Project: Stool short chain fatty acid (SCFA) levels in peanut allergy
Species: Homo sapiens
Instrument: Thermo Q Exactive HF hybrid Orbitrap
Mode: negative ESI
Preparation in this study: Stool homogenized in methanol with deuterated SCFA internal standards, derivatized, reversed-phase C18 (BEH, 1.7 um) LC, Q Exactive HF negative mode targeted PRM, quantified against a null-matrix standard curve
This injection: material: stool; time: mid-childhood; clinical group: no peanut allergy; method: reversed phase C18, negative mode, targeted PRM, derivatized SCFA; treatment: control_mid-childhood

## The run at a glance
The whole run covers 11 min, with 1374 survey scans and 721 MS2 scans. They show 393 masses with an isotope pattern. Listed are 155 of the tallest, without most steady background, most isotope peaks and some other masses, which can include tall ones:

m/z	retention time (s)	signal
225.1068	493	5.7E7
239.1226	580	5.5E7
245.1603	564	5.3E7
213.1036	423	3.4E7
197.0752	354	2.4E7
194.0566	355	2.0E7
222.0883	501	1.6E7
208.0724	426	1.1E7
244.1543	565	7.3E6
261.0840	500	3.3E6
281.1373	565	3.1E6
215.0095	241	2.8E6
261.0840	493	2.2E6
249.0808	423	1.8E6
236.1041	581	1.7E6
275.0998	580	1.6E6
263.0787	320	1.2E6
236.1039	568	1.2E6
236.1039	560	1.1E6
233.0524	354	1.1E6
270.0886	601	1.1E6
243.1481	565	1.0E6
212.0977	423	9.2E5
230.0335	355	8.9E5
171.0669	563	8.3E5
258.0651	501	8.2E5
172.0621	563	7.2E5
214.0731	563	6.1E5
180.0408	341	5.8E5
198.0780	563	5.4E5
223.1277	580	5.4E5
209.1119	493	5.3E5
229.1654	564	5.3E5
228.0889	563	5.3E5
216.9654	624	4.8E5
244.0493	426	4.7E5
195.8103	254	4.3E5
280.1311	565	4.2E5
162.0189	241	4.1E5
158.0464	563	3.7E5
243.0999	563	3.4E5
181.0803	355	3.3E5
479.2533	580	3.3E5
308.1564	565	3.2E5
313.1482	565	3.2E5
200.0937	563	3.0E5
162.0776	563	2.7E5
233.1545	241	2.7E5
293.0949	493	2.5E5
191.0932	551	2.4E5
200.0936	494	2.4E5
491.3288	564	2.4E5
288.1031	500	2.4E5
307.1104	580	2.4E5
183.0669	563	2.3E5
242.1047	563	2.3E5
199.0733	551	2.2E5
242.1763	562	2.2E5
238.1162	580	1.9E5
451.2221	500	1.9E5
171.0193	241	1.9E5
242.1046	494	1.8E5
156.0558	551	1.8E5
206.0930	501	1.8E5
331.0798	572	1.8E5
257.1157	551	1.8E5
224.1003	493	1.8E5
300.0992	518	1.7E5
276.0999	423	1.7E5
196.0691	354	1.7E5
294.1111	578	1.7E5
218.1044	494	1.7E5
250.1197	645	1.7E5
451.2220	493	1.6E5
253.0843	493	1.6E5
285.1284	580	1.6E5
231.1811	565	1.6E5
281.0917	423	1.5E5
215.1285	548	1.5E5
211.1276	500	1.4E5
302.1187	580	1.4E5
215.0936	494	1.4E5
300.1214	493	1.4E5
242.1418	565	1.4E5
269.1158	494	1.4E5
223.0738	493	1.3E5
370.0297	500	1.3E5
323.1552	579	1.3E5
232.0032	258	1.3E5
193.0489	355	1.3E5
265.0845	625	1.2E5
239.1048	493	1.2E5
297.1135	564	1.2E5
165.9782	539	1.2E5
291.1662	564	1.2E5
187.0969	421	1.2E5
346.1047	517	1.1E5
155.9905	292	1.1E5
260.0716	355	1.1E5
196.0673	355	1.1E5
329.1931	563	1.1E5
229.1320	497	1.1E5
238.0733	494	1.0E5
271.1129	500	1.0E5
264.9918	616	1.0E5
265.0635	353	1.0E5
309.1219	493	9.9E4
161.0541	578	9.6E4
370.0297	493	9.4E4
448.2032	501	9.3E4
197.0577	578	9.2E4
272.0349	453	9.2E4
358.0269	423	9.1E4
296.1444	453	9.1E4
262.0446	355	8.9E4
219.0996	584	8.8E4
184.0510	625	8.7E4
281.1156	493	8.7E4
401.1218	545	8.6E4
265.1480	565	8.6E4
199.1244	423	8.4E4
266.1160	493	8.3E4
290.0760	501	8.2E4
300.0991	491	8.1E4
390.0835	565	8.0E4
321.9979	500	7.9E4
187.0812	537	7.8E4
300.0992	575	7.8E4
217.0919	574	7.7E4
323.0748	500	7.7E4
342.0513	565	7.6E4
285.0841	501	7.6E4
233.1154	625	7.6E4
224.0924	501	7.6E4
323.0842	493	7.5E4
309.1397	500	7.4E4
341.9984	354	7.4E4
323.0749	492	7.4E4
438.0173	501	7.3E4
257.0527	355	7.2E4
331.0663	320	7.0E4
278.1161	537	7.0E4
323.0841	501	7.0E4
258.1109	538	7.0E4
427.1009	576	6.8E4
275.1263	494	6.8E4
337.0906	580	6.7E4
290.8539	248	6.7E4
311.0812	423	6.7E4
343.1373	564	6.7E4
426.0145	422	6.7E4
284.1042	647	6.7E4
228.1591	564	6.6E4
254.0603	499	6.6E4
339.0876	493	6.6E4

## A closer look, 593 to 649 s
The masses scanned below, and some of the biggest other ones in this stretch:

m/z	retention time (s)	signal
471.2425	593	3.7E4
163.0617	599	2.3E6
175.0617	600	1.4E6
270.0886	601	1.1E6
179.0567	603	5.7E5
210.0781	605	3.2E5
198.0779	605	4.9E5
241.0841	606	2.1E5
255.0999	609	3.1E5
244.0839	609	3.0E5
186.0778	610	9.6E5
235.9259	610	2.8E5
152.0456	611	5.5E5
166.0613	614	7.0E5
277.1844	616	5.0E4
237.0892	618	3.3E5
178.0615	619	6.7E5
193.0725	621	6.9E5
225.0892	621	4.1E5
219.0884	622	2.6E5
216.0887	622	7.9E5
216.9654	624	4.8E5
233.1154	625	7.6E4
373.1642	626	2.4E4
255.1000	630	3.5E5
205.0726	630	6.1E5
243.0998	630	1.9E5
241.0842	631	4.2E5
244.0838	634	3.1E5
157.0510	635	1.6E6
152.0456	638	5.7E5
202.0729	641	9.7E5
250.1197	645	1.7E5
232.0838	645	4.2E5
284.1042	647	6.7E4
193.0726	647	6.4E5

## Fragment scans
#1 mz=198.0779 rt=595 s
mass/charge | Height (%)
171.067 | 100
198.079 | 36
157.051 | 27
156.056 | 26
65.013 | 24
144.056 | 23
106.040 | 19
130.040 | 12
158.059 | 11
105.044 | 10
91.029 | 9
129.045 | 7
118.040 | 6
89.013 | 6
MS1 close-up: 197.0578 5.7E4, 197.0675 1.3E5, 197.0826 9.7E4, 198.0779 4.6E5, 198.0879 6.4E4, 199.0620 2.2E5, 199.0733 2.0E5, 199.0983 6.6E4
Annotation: Tentative composition C10H8N5-. Estimated probability 0.62.
Peaks:
91.029: C5H3N2-
106.040: C5H4N3- (loss of C5H4N2)
118.040: C6H4N3- (loss of C4H4N2)
129.045: C8H5N2- (loss of C2H3N3)
130.040: C7H4N3- (loss of C3H4N2)
144.056: C8H6N3- (loss of C2H2N2)
156.056: C9H6N3- (loss of CH2N2)
157.051: C8H5N4- (loss of C2H3N)
158.059: C8H6N4-•
171.067: C9H7N4- (loss of HCN)
198.079: precursor

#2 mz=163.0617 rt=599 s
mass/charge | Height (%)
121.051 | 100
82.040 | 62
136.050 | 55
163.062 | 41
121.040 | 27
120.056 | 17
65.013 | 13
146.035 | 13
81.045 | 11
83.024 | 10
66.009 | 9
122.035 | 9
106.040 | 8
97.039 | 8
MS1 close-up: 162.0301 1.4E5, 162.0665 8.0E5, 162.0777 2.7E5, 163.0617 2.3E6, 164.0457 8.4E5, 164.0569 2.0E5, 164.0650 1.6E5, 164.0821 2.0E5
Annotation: Tentative composition C7H7N4O-. The call may need more than this one scan. Estimated probability 0.64.
Peaks:
65.013: C3HN2- (loss of C4H6N2O)
81.045: C4H5N2- (loss of C3H2N2O)
82.040: C3H4N3- (loss of C4H3NO)
83.024: C3H3N2O- (loss of C4H4N2)
97.039: C4H5N2O- (loss of C3H2N2)
106.040: C5H4N3- (loss of C2H3NO)
120.056: C6H6N3- (loss of HNCO)
121.040: C6H5N2O- (loss of CH2N2)
121.051: C5H5N4- (loss of C2H2O)
122.035: C5H4N3O- (loss of C2H3N)
136.050: C6H6N3O- (loss of HCN)
146.035: C7H4N3O- (loss of NH3)
163.062: precursor

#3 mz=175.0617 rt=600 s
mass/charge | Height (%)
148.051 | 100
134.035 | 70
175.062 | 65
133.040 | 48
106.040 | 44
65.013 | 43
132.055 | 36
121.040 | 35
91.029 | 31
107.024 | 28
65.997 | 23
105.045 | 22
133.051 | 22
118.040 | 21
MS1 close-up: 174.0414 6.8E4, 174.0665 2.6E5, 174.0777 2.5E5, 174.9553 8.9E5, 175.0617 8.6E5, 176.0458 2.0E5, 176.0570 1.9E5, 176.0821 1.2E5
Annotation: Tentative composition C7H11O5-. Some main peaks are unassigned, so the spectrum may be mixed. The spectrum may be mixed.

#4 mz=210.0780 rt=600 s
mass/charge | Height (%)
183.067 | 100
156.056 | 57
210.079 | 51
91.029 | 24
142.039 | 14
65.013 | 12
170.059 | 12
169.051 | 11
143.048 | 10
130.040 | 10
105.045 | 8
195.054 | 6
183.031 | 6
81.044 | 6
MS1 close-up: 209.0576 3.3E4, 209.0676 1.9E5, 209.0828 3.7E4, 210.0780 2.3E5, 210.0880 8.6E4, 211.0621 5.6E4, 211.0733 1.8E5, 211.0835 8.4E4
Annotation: Mass differences fit HCN to 183.067. Fragments with one fitting formula: 156.056 C9H6N3-. No formula scored well. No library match.

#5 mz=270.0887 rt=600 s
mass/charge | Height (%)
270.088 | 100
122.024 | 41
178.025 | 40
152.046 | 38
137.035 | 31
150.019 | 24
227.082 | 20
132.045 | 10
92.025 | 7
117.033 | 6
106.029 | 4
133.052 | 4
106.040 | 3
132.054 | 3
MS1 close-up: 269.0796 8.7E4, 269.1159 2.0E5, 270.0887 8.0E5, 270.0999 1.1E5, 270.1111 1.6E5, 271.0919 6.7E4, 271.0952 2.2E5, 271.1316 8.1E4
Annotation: [M-H]- of C14H13N3O3, probably N'-(4-nitrophenyl)-2-phenylacetohydrazide, O=C(Cc1ccccc1)NNc1ccc([N+](=O)[O-])cc1. Estimated probability 0.74.
Chance of each structure for C14H13N3O3 [M-H]-:
N'-(4-nitrophenyl)-2-phenylacetohydrazide, O=C(Cc1ccccc1)NNc1ccc([N+](=O)[O-])cc1: 0.74
something else: 0.26
Peaks:
92.025: C4H2N3-
106.029: C6H4NO-
117.033: C8H5O- from *C(=O)Cc1ccccc1
122.024: C6H4NO2- from *c1ccc([N+](=O)[O-])cc1
132.045: C8H6NO- from *NC(=O)Cc1ccccc1
137.035: C6H5N2O2- from *Nc1ccc([N+](=O)[O-])cc1
150.019: C7H4NO3-
152.046: C6H6N3O2- from *NNc1ccc([N+](=O)[O-])cc1
178.025: C7H4N3O3- from *C(=O)NNc1ccc([N+](=O)[O-])cc1
227.082: C13H11N2O2- (loss of HNCO)
270.088: precursor

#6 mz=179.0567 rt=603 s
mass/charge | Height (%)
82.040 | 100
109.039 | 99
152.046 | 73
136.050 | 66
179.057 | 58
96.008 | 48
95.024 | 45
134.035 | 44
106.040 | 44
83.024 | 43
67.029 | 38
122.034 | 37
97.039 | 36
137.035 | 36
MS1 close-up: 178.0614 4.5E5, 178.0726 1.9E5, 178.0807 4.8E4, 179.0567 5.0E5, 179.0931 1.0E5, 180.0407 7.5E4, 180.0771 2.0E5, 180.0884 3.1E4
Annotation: Mass differences fit HCN to 152.046, HNCO to 136.050, CH3NO to 134.035. Fragments with one fitting formula: 152.046 C6H6N3O2-, 134.035 C6H4N3O-. No formula scored well. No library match.

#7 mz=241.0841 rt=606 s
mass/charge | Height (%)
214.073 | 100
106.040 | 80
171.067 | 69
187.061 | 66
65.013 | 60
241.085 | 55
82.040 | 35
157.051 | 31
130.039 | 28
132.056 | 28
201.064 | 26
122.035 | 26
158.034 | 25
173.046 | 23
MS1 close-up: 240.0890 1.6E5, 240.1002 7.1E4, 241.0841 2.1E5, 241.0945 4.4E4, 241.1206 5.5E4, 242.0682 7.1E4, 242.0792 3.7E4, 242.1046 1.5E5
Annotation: Tentative composition C11H9N6O-. Estimated probability 0.79.
Peaks:
106.040: C5H4N3-
122.035: C5H4N3O-
132.056: C7H6N3-
157.051: C8H5N4- (loss of C3H4N2O)
171.067: C9H7N4- (loss of C2H2N2O)
173.046: C8H5N4O- (loss of C3H4N2)
187.061: C9H7N4O- (loss of C2H2N2)
214.073: C10H8N5O- (loss of HCN)
241.085: precursor

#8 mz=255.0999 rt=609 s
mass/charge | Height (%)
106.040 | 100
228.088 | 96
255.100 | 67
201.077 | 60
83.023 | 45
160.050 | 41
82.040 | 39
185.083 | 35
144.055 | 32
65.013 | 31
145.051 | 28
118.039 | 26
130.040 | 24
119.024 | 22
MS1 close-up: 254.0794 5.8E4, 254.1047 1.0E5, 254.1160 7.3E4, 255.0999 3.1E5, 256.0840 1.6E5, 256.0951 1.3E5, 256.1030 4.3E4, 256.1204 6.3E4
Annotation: Mass differences fit HCN to 228.088. No formula scored well. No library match.

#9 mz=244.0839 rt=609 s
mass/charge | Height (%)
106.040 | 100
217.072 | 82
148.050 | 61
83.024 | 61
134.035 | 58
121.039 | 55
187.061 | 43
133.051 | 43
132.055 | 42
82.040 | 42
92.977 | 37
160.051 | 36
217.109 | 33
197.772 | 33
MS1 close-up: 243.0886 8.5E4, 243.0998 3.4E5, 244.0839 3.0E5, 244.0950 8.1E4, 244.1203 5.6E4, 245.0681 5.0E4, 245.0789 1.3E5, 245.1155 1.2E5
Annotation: Tentative composition C11H10N5O2-. Estimated probability 0.79.
Peaks:
82.040: C3H4N3-
106.040: C5H4N3-
133.051: C6H5N4-
134.035: C6H4N3O-
148.050: C7H6N3O- (loss of C4H4N2O)
160.051: C8H6N3O- (loss of C3H4N2O)
187.061: C9H7N4O- (loss of C2H3NO)
217.072: C10H9N4O2- (loss of HCN)

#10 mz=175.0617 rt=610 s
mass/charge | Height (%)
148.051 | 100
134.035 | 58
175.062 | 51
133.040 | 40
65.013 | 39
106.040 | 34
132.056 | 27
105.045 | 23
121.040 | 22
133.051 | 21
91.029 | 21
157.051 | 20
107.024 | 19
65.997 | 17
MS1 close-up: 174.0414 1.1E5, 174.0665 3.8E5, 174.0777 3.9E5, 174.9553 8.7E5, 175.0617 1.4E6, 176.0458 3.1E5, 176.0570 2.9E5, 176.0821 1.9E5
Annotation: Tentative composition C7H11O5-. Some main peaks are unassigned, so the spectrum may be mixed.

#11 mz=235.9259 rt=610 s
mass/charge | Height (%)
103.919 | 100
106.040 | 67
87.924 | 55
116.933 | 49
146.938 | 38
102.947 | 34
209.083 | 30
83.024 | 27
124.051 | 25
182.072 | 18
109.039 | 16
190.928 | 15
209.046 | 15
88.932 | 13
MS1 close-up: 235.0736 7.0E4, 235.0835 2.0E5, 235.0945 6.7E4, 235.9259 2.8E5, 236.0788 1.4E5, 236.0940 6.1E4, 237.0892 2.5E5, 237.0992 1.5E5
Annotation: Reads as inorganic or metal-containing ion. A better scan would help confirm this. Estimated probability 0.78. The spectrum may be mixed.

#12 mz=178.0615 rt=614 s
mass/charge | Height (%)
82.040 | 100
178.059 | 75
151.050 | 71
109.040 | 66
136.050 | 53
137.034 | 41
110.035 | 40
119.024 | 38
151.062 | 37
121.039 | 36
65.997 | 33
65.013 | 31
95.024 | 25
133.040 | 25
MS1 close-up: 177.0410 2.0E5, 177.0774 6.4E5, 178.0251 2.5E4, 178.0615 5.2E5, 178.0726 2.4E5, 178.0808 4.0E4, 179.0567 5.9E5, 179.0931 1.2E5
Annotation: Mass differences fit HCN to 151.050, C2H2O to 136.050, CH3NO to 133.040. No formula scored well. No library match.

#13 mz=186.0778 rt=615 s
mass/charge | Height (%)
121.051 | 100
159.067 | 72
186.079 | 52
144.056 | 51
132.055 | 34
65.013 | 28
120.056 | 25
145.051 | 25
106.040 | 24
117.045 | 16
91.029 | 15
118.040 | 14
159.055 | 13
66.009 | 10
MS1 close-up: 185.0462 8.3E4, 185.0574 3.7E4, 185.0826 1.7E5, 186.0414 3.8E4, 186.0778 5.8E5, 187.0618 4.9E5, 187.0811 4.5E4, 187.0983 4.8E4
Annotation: Tentative composition C9H8N5-. The call may need more than this one scan. Estimated probability 0.70.
Peaks:
91.029: C5H3N2- (loss of C4H5N3)
106.040: C5H4N3- (loss of C4H4N2)
117.045: C7H5N2- (loss of C2H3N3)
118.040: C6H4N3- (loss of C3H4N2)
120.056: C6H6N3- (loss of C3H2N2)
121.051: C5H5N4- (loss of C4H3N)
144.056: C8H6N3- (loss of CH2N2)
145.051: C7H5N4- (loss of C2H3N)
159.055: C7H5N5-•
159.067: C8H7N4- (loss of HCN)
186.079: precursor

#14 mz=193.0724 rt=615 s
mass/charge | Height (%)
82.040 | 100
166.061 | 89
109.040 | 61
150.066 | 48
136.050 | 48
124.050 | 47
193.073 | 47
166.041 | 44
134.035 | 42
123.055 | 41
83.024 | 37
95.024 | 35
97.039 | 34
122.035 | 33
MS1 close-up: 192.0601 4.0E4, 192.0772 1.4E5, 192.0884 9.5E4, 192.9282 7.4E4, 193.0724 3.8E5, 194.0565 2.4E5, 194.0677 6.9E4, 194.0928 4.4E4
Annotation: Mass differences fit HCN to 166.061, HNCO to 150.066. Fragments with one fitting formula: 166.061 C7H8N3O2-, 134.035 C6H4N3O-. No formula scored well. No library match.

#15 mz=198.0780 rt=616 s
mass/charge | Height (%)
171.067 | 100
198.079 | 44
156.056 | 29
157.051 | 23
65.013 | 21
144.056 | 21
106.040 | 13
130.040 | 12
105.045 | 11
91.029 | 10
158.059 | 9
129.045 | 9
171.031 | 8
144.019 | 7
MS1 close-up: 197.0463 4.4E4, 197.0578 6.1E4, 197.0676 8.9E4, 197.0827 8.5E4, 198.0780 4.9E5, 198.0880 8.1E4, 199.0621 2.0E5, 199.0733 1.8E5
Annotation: Tentative composition C10H8N5-. Estimated probability 0.62.
Peaks:
65.013: C3HN2-
91.029: C5H3N2-
105.045: C6H5N2- (loss of C4H3N3)
106.040: C5H4N3- (loss of C5H4N2)
129.045: C8H5N2- (loss of C2H3N3)
130.040: C7H4N3- (loss of C3H4N2)
144.056: C8H6N3- (loss of C2H2N2)
156.056: C9H6N3- (loss of CH2N2)
157.051: C8H5N4- (loss of C2H3N)
171.067: C9H7N4- (loss of HCN)
198.079: precursor

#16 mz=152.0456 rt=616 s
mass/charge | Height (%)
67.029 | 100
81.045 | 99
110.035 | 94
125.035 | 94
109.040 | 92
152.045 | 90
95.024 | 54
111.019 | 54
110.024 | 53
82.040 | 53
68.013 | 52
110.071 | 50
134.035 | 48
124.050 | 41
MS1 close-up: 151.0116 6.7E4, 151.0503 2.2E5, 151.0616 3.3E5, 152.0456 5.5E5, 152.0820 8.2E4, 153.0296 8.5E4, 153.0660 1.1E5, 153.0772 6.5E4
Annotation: Tentative composition C6H6N3O2-. Estimated probability 0.77.
Peaks:
67.029: C3H3N2- (loss of C3H3NO2)
68.013: C3H2NO- (loss of C3H4N2O)
81.045: C4H5N2- (loss of C2HNO2)
82.040: C3H4N3- (loss of C3H2O2)
95.024: C4H3N2O- (loss of C2H3NO)
109.040: C5H5N2O- (loss of HNCO)
110.024: C5H4NO2- (loss of CH2N2)
110.035: C4H4N3O- (loss of C2H2O)
111.019: C4H3N2O2- (loss of C2H3N)
124.050: C5H6N3O- (loss of CO)
125.035: C5H5N2O2- (loss of HCN)
134.035: C6H4N3O- (loss of H2O)
152.045: precursor

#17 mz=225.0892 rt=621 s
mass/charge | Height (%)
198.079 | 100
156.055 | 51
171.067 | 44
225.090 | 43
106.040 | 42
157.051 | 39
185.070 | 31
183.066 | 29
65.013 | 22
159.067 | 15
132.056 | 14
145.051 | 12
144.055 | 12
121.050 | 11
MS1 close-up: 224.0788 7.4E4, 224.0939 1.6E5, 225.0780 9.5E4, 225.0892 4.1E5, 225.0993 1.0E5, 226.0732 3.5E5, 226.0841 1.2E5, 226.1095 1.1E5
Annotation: Tentative composition C11H9N6-. Estimated probability 0.69.
Peaks:
106.040: C5H4N3-
132.056: C7H6N3- (loss of C4H3N3)
145.051: C7H5N4- (loss of C4H4N2)
156.055: C9H6N3- (loss of C2H3N3)
157.051: C8H5N4- (loss of C3H4N2)
159.067: C8H7N4- (loss of C3H2N2)
171.067: C9H7N4- (loss of C2H2N2)
183.066: C10H7N4- (loss of CH2N2)
185.070: C9H7N5-•
225.090: precursor

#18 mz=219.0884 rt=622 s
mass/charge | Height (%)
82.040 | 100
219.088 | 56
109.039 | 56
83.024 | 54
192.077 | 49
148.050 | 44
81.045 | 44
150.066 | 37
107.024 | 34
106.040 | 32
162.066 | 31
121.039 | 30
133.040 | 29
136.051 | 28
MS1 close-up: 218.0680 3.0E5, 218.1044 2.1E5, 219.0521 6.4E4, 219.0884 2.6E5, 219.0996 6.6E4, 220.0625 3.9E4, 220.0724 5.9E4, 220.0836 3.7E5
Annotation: Possibly a dimer of the ion at 109.039. Mass differences fit HCN to 192.077. Fragments with one fitting formula: 150.066 C7H8N3O-. No formula scored well. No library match. The spectrum may be mixed.

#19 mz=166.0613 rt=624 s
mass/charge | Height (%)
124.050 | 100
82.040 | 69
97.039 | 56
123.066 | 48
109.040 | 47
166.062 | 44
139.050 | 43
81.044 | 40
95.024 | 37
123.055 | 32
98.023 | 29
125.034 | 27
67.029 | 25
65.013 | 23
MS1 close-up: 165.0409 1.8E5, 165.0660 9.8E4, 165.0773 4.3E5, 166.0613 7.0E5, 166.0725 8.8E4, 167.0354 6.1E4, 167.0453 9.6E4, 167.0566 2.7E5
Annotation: Mass differences fit HCN to 139.050, C2H2O to 124.050, HNCO to 123.055. No formula scored well. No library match.

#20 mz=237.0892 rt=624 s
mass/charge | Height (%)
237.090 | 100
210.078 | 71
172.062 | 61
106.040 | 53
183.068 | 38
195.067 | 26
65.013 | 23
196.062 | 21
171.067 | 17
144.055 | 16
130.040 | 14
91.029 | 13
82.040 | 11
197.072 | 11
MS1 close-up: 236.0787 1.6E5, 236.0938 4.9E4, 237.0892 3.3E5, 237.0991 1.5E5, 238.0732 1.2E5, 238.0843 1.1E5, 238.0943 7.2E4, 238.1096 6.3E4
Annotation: Tentative composition C12H9N6-. Estimated probability 0.70.
Peaks:
82.040: C3H4N3-
106.040: C5H4N3-
130.040: C7H4N3-
144.055: C8H6N3- (loss of C4H3N3)
171.067: C9H7N4- (loss of C3H2N2)
172.062: C8H6N5- (loss of C4H3N)
183.068: C10H7N4- (loss of C2H2N2)
195.067: C11H7N4- (loss of CH2N2)
196.062: C10H6N5- (loss of C2H3N)
210.078: C11H8N5- (loss of HCN)
237.090: precursor

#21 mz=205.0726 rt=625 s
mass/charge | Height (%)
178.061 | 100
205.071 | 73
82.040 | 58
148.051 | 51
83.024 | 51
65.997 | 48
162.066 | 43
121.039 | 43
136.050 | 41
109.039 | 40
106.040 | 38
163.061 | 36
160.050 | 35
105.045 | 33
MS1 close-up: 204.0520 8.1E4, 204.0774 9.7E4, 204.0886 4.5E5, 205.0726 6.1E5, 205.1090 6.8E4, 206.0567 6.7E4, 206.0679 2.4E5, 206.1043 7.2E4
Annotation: Tentative composition C9H9N4O2-. May be an in-source fragment. Estimated probability 0.75.
Peaks:
65.997: C3NO-
82.040: C3H4N3-
83.024: C3H3N2O-
105.045: C6H5N2-
109.039: C5H5N2O- (loss of C4H4N2O)
121.039: C6H5N2O- (loss of C3H4N2O)
136.050: C6H6N3O- (loss of C3H3NO)
148.051: C7H6N3O- (loss of C2H3NO)
160.050: C8H6N3O- (loss of CH3NO)
162.066: C8H8N3O- (loss of HNCO)
163.061: C7H7N4O- (loss of C2H2O)
178.061: C8H8N3O2- (loss of HCN)
205.071: precursor

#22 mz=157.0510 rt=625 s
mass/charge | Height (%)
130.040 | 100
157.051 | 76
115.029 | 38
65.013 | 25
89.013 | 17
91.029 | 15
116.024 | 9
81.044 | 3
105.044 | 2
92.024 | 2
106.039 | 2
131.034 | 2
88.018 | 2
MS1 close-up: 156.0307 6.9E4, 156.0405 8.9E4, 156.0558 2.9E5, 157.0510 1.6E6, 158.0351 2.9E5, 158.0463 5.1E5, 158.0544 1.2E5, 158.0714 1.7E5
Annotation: C8H5N4-; most likely C8H6N4 as [M-H]-. No structure assigned. Estimated probability 0.86.
Peaks:
65.013: C3HN2- (loss of C5H4N2)
91.029: C5H3N2- (loss of C3H2N2)
130.040: C7H4N3- (loss of HCN)
157.051: precursor

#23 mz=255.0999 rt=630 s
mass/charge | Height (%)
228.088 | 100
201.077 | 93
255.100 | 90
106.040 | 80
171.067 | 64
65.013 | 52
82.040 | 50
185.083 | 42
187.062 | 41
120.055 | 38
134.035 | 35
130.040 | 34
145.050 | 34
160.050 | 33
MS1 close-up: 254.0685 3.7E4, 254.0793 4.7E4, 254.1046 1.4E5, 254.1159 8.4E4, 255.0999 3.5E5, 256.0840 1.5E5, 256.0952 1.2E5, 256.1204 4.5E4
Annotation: Mass differences fit HCN to 228.088. Fragments with one fitting formula: 171.067 C9H7N4-, 145.050 C6H9O4-, 130.040 C7H4N3-. No formula scored well. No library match.

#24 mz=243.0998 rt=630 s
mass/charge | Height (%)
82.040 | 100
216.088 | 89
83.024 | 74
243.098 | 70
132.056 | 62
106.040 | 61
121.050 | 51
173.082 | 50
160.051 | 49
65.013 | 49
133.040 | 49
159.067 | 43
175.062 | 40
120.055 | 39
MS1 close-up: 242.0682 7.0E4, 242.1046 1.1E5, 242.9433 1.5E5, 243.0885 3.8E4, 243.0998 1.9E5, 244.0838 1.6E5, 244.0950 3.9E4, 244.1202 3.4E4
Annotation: Tentative composition C11H11N6O-. Estimated probability 0.62. The spectrum may be mixed.
Peaks:
82.040: C3H4N3-
106.040: C5H4N3-
120.055: C6H6N3-
132.056: C7H6N3-
133.040: C7H5N2O-
159.067: C8H7N4- (loss of C3H4N2O)
160.051: C8H6N3O- (loss of C3H5N3)
173.082: C9H9N4- (loss of C2H2N2O)
175.062: C8H7N4O- (loss of C3H4N2)
216.088: C10H10N5O- (loss of HCN)
243.098: precursor

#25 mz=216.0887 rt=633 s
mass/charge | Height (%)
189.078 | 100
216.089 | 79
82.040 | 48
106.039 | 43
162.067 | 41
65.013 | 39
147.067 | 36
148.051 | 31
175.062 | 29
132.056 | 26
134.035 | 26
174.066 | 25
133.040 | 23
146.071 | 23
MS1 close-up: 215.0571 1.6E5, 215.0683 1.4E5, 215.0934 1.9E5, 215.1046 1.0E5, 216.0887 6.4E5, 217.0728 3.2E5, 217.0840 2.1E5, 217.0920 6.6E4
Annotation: Tentative composition C10H10N5O-. Estimated probability 0.76.
Peaks:
65.013: C3HN2-
82.040: C3H4N3-
132.056: C7H6N3- (loss of C3H4N2O)
133.040: C7H5N2O- (loss of C3H5N3)
134.035: C6H4N3O- (loss of C4H6N2)
146.071: C8H8N3- (loss of C2H2N2O)
147.067: C7H7N4- (loss of C3H3NO)
148.051: C7H6N3O- (loss of C3H4N2)
162.067: C8H8N3O- (loss of C2H2N2)
174.066: C9H8N3O- (loss of CH2N2)
175.062: C8H7N4O- (loss of C2H3N)
189.078: C9H9N4O- (loss of HCN)
216.089: precursor

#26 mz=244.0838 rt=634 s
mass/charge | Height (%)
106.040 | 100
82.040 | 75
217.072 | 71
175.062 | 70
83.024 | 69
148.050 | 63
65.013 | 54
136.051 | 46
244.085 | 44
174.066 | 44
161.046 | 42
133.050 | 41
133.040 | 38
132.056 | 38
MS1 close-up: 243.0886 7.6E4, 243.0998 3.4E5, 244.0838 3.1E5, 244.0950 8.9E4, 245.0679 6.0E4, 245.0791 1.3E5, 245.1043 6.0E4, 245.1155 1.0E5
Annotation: Mass differences fit HCN to 217.072. Fragments with one fitting formula: 161.046 C7H5N4O-, 133.050 C5H9O4-, 133.040 C7H5N2O-. No formula scored well. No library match.

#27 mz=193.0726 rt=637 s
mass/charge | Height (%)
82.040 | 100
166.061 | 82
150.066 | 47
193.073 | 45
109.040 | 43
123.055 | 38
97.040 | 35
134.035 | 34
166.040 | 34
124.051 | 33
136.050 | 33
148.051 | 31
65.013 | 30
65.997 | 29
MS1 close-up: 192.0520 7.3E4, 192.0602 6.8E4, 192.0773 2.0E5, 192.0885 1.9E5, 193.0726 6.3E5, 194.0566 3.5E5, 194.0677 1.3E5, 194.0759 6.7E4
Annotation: Mass differences fit HCN to 166.061, HNCO to 150.066, CH3NO to 148.051. Fragments with one fitting formula: 166.061 C7H8N3O2-, 148.051 C7H6N3O-. No formula scored well. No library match.

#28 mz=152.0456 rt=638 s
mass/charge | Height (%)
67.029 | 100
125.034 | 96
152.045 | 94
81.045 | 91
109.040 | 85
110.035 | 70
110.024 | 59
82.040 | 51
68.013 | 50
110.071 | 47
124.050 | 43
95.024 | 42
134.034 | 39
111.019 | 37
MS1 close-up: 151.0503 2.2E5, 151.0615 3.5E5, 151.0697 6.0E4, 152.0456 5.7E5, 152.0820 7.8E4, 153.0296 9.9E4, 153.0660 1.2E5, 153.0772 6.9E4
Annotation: Tentative composition C6H6N3O2-. Estimated probability 0.77.
Peaks:
68.013: C3H2NO- (loss of C3H4N2O)
81.045: C4H5N2- (loss of C2HNO2)
82.040: C3H4N3- (loss of C3H2O2)
95.024: C4H3N2O- (loss of C2H3NO)
109.040: C5H5N2O- (loss of HNCO)
110.024: C5H4NO2- (loss of CH2N2)
111.019: C4H3N2O2- (loss of C2H3N)
125.034: C5H5N2O2- (loss of HCN)
152.045: precursor

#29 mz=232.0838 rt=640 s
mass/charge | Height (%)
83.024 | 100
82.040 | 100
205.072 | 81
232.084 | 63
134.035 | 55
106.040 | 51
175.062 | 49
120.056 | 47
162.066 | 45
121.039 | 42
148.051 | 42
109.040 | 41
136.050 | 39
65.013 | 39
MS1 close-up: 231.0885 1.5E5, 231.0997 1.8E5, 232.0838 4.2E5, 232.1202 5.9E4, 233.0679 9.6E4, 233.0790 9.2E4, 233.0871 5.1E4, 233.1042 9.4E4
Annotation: Tentative composition C10H10N5O2-. Estimated probability 0.76.
Peaks:
65.013: C3HN2-
82.040: C3H4N3-
83.024: C3H3N2O-
106.040: C5H4N3-
109.040: C5H5N2O-
120.056: C6H6N3-
134.035: C6H4N3O- (loss of C4H6N2O)
136.050: C6H6N3O- (loss of C4H4N2O)
148.051: C7H6N3O- (loss of C3H4N2O)
162.066: C8H8N3O- (loss of C2H2N2O)
175.062: C8H7N4O- (loss of C2H3NO)
205.072: C9H9N4O2- (loss of HCN)
232.084: precursor

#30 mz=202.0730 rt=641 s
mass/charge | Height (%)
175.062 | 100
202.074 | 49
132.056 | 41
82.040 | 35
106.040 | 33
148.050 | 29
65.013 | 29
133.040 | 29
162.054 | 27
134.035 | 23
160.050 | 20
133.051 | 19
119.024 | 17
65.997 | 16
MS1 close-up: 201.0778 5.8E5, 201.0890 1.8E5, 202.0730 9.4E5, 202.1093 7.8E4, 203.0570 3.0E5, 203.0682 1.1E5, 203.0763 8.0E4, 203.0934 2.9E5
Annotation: Tentative composition C9H8N5O-. Estimated probability 0.64.
Peaks:
65.013: C3HN2-
82.040: C3H4N3-
106.040: C5H4N3- (loss of C4H4N2O)
132.056: C7H6N3- (loss of C2H2N2O)
133.040: C7H5N2O- (loss of C2H3N3)
133.051: C6H5N4- (loss of C3H3NO)
134.035: C6H4N3O- (loss of C3H4N2)
148.050: C7H6N3O- (loss of C2H2N2)
162.054: C7H6N4O-•
175.062: C8H7N4O- (loss of HCN)
202.074: precursor

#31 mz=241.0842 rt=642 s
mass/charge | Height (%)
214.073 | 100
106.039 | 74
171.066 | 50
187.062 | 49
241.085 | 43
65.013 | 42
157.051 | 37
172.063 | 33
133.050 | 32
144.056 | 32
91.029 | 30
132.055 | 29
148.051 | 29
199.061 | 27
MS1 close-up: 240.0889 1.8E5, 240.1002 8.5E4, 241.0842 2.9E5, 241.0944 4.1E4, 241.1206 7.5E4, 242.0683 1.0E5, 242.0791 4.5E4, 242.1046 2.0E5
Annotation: Tentative composition C11H9N6O-. Estimated probability 0.79.
Peaks:
133.050: C6H5N4-
144.056: C8H6N3- (loss of C3H3N3O)
148.051: C7H6N3O- (loss of C4H3N3)
157.051: C8H5N4- (loss of C3H4N2O)
171.066: C9H7N4- (loss of C2H2N2O)
172.063: C8H6N5- (loss of C3H3NO)
187.062: C9H7N4O- (loss of C2H2N2)
199.061: C10H7N4O- (loss of CH2N2)
214.073: C10H8N5O- (loss of HCN)
241.085: precursor

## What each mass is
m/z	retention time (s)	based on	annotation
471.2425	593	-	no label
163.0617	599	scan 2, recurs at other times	tentatively C7H7N4O- (perhaps background, or a peak's tail)
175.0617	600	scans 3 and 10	tentatively C7H11O5- (the spectrum may be mixed)
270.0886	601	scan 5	likely N'-(4-nitrophenyl)-2-phenylacetohydrazide, C14H13N3O3 [M-H]-
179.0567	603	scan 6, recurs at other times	no label (perhaps background, or a peak's tail)
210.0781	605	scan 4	no label
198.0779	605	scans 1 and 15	tentatively C10H8N5-
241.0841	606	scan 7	tentatively C11H9N6O-
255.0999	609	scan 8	no label
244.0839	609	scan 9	tentatively C11H10N5O2-
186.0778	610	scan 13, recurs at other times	tentatively C9H8N5- (perhaps background, or a peak's tail)
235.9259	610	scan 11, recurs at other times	probably an inorganic or metal-containing ion (perhaps background, or a peak's tail)
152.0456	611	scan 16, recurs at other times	tentatively C6H6N3O2- (perhaps background, or a peak's tail)
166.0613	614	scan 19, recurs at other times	no label (perhaps background, or a peak's tail)
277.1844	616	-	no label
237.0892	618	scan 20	tentatively C12H9N6-
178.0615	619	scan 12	no label
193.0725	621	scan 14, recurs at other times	no label (perhaps background, or a peak's tail)
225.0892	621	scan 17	tentatively C11H9N6-
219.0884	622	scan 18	no label
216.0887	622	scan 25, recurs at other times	tentatively C10H10N5O- (perhaps background, or a peak's tail)
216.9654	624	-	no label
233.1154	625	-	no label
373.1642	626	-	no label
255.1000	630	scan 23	no label
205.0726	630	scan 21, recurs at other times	tentatively C9H9N4O2- (perhaps background, or a peak's tail)
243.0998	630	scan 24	tentatively C11H11N6O- (the spectrum may be mixed)
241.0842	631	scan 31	tentatively C11H9N6O-
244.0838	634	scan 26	no label
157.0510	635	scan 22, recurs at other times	probably C8H6N4 [M-H]- (perhaps background, or a peak's tail)
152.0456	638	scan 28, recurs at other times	tentatively C6H6N3O2- (perhaps background, or a peak's tail)
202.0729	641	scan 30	tentatively C9H8N5O-
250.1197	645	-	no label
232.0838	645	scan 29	tentatively C10H10N5O2-
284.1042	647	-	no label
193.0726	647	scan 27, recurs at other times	no label (perhaps background, or a peak's tail)